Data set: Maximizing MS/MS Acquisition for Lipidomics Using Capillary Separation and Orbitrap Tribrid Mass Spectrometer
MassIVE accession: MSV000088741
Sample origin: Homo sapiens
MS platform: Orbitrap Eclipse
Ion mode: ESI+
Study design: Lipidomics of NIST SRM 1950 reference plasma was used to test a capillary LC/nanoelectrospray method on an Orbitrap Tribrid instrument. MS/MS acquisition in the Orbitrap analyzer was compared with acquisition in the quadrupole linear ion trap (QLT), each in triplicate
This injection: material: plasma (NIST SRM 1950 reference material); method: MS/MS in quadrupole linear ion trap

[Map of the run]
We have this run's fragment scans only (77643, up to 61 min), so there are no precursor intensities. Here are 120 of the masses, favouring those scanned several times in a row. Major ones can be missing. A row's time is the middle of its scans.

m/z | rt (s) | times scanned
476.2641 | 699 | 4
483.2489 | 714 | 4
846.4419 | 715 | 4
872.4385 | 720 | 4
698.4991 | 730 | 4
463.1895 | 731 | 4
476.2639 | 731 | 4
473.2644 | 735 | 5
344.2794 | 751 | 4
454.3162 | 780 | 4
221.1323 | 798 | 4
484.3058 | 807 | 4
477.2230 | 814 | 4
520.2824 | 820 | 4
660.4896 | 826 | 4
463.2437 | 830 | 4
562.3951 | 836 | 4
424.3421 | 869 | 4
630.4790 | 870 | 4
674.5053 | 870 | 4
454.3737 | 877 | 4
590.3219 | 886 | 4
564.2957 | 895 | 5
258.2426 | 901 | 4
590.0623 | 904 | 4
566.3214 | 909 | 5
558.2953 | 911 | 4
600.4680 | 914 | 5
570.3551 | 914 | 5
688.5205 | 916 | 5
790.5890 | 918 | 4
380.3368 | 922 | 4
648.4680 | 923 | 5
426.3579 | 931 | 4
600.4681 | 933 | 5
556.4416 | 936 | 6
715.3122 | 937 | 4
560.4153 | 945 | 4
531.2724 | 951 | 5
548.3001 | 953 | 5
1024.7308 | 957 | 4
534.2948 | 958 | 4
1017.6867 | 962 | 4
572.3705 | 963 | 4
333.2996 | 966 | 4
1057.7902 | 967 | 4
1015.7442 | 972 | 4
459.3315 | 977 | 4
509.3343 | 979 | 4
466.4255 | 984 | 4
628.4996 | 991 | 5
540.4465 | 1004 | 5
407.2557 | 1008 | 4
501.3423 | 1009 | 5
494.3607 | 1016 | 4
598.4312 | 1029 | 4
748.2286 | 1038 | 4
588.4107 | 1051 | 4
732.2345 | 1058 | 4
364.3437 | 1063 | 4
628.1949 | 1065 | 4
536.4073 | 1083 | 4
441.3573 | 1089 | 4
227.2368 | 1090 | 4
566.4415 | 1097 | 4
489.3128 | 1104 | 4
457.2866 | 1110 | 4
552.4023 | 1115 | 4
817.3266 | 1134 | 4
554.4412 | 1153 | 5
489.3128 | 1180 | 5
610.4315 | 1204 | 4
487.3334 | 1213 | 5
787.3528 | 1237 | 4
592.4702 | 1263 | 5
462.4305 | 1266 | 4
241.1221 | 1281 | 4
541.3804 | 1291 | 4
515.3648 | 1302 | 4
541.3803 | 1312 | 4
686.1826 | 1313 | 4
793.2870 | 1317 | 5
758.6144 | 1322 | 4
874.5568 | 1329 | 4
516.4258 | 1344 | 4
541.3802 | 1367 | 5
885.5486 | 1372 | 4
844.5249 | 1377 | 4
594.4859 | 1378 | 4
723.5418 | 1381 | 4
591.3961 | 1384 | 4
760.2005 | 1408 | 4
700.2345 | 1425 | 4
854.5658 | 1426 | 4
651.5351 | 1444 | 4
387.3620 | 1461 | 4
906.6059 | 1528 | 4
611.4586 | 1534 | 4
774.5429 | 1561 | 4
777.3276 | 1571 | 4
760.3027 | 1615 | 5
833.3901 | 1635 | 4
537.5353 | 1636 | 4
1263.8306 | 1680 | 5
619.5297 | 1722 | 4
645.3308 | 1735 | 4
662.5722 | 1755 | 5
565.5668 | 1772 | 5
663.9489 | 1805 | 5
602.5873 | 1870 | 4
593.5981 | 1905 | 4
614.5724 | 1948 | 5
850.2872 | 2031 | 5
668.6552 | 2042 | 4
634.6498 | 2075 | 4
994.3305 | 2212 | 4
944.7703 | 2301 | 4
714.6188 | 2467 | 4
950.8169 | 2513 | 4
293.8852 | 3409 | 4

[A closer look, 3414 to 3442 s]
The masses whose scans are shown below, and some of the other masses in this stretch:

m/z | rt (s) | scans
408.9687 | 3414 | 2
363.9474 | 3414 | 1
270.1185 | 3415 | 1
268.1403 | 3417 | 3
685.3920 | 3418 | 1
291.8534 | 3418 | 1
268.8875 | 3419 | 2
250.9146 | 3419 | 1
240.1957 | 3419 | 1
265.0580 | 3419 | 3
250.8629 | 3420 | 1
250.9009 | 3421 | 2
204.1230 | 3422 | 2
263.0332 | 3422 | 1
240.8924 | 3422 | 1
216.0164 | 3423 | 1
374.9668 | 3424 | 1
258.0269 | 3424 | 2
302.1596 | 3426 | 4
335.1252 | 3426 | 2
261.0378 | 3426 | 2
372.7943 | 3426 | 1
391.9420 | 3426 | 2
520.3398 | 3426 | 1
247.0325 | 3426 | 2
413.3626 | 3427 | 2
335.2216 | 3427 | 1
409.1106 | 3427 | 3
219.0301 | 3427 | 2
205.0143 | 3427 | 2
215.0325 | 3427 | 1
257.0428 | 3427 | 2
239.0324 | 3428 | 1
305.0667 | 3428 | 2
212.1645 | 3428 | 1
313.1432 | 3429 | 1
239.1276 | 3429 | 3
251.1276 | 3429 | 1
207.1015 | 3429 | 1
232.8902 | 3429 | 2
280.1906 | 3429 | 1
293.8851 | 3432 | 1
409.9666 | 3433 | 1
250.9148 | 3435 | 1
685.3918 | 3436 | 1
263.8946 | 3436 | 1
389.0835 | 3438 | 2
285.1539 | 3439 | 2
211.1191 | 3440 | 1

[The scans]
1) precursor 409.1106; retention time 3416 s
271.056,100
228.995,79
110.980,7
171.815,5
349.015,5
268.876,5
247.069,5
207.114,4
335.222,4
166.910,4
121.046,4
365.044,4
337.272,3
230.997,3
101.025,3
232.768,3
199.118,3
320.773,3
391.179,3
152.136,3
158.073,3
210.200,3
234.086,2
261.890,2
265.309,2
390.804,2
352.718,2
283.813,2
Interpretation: Best ion formula, uncertain: C17H22NaO10+. This scan alone may not settle the call.
Assigned peaks: 228.995: C6H6NaO8+ | 271.056: C13H12NaO5+

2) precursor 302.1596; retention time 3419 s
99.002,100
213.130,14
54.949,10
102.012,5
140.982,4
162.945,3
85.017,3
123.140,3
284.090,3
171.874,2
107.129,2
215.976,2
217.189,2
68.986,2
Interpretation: Ion formula C14H24NO6+; adduct and structure open. This scan alone may not settle the call. Some main peaks are unassigned, so the spectrum may be mixed.

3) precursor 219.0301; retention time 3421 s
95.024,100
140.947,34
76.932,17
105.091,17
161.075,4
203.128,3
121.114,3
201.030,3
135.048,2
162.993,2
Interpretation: No annotation.

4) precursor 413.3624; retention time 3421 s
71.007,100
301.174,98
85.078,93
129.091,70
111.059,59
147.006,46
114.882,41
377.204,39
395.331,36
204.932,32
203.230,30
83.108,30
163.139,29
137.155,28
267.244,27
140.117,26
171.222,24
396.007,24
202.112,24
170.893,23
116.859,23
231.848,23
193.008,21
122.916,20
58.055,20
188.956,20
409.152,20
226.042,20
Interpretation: Best ion formula, uncertain: C25H49O4+. Some main peaks are unassigned, so the spectrum may be mixed.

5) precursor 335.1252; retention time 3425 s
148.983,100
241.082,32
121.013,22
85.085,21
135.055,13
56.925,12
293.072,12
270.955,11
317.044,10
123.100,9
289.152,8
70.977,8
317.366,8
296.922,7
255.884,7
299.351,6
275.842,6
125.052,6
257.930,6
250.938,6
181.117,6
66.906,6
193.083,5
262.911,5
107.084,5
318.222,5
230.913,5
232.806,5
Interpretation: Best ion formula, uncertain: C19H20NaO4+. Another ion of the same compound would help confirm this.

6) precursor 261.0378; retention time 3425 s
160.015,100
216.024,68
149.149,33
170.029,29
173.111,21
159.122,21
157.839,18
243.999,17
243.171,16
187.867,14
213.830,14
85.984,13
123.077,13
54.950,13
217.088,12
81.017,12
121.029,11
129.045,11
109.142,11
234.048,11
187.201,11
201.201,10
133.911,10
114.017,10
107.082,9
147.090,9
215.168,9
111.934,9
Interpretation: No confident match or formula.

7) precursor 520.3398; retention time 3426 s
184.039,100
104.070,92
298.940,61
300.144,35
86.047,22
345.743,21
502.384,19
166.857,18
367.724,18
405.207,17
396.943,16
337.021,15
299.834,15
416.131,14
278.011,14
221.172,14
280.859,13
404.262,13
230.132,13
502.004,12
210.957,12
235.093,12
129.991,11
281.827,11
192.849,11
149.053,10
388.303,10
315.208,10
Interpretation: Best ion formula, uncertain: C26H51NO7P+.

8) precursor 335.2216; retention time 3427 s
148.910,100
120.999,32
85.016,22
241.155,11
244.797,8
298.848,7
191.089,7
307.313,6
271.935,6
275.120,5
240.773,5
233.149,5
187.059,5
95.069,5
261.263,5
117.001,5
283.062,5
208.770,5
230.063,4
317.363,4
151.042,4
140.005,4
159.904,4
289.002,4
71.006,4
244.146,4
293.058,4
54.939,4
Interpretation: Best ion formula, uncertain: C20H31O4+. This scan alone may not settle the call. Some main peaks are unassigned, so the spectrum may be mixed.

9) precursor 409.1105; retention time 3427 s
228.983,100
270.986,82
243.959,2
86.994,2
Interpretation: No confident match or formula.

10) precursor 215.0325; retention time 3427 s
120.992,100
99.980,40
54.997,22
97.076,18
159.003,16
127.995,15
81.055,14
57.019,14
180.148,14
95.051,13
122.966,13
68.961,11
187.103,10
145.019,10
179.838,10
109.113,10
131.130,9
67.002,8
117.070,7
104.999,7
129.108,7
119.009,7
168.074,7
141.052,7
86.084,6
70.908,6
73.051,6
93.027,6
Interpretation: Unknown.

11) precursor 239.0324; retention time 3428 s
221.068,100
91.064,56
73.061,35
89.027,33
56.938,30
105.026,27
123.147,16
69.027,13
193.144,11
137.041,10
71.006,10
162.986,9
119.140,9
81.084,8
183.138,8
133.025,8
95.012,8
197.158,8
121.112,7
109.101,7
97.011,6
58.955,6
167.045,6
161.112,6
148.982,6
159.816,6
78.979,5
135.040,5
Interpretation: Unknown.

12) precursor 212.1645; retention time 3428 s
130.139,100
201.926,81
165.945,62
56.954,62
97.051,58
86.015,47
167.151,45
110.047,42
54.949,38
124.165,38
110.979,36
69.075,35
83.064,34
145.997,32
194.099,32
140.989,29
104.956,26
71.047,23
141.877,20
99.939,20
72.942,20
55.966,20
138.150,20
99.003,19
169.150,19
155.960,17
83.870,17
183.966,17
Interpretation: Best ion formula, uncertain: C12H22NO2+.

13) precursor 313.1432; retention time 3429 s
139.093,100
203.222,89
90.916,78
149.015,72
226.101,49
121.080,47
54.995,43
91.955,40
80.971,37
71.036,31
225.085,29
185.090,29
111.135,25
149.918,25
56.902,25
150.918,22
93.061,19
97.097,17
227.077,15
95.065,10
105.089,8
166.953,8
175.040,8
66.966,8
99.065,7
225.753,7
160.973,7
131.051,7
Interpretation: Best ion formula, uncertain: C19H21O4+. This scan alone may not settle the call. Some main peaks are unassigned, so the spectrum may be mixed.

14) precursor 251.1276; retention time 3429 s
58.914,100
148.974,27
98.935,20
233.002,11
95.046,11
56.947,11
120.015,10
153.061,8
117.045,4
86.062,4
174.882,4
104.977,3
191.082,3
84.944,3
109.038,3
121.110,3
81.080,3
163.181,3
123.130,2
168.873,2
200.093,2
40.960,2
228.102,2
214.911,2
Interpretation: Ion formula C14H19O4+; adduct and structure open. This scan alone may not settle the call. Some main peaks are unassigned, so the spectrum may be mixed.

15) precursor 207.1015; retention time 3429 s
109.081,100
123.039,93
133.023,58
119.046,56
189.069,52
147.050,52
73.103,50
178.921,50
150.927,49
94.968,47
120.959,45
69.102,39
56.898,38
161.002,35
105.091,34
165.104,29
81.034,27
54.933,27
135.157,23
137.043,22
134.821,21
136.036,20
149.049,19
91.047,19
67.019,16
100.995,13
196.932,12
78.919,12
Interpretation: Best ion formula, uncertain: C12H15O3+. Some main peaks are unassigned, so the spectrum may be mixed.

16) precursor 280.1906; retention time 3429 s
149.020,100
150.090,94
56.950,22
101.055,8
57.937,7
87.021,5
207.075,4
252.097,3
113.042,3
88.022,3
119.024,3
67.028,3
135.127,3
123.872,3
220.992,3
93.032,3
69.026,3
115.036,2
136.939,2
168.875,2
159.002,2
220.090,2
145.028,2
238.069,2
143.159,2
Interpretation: Best ion formula, uncertain: C16H26NO3+. Some main peaks are unassigned, so the spectrum may be mixed.

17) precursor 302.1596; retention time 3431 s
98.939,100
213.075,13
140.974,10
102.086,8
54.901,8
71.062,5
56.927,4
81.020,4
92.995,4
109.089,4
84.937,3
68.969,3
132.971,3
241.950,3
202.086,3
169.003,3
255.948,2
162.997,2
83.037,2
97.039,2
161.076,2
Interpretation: Best ion formula, uncertain: C14H24NO6+. This scan alone may not settle the call. Some main peaks are unassigned, so the spectrum may be mixed.

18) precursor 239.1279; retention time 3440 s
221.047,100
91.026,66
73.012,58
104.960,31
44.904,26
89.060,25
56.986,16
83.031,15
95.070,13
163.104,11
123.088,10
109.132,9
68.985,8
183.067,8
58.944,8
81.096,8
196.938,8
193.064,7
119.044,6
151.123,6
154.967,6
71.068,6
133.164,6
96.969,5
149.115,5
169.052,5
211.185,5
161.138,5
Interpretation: Not annotated.

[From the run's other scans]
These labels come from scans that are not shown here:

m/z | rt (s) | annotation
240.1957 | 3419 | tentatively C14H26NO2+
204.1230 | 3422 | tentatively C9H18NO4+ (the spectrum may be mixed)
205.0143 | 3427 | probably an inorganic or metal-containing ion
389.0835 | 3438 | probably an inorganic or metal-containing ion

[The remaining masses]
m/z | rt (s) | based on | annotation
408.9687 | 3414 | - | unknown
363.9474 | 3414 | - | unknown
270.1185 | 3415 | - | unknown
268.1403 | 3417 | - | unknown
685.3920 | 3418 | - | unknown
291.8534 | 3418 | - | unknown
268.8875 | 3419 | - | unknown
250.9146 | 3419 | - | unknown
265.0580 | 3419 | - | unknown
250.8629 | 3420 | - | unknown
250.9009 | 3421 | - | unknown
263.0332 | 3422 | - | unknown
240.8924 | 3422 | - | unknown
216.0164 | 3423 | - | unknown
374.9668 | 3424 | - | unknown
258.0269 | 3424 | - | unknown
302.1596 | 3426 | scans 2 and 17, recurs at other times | probably C14H24NO6+ (the spectrum may be mixed) (perhaps background, or a peak's tail)
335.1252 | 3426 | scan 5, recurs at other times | tentatively C19H20NaO4+ (perhaps background, or a peak's tail)
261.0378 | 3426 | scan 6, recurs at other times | unknown (perhaps background, or a peak's tail)
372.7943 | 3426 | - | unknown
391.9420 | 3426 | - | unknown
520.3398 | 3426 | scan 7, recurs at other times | tentatively C26H51NO7P+ (perhaps background, or a peak's tail)
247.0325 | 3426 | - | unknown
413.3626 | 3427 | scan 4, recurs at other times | tentatively C25H49O4+ (the spectrum may be mixed) (perhaps background, or a peak's tail)
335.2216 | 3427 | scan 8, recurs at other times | tentatively C20H31O4+ (the spectrum may be mixed) (perhaps background, or a peak's tail)
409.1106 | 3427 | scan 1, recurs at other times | tentatively C17H22NaO10+ (perhaps background, or a peak's tail)
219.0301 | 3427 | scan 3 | unknown
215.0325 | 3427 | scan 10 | unknown
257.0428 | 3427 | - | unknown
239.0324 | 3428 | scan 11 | unknown
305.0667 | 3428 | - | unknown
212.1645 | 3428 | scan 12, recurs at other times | tentatively C12H22NO2+ (perhaps background, or a peak's tail)
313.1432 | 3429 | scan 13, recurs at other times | tentatively C19H21O4+ (the spectrum may be mixed) (perhaps background, or a peak's tail)
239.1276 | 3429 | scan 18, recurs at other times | unknown (perhaps background, or a peak's tail)
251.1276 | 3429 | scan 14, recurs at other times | probably C14H19O4+ (the spectrum may be mixed) (perhaps background, or a peak's tail)
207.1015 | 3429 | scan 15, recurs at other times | tentatively C12H15O3+ (the spectrum may be mixed) (perhaps background, or a peak's tail)
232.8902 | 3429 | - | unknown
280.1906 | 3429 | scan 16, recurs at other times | tentatively C16H26NO3+ (the spectrum may be mixed) (perhaps background, or a peak's tail)
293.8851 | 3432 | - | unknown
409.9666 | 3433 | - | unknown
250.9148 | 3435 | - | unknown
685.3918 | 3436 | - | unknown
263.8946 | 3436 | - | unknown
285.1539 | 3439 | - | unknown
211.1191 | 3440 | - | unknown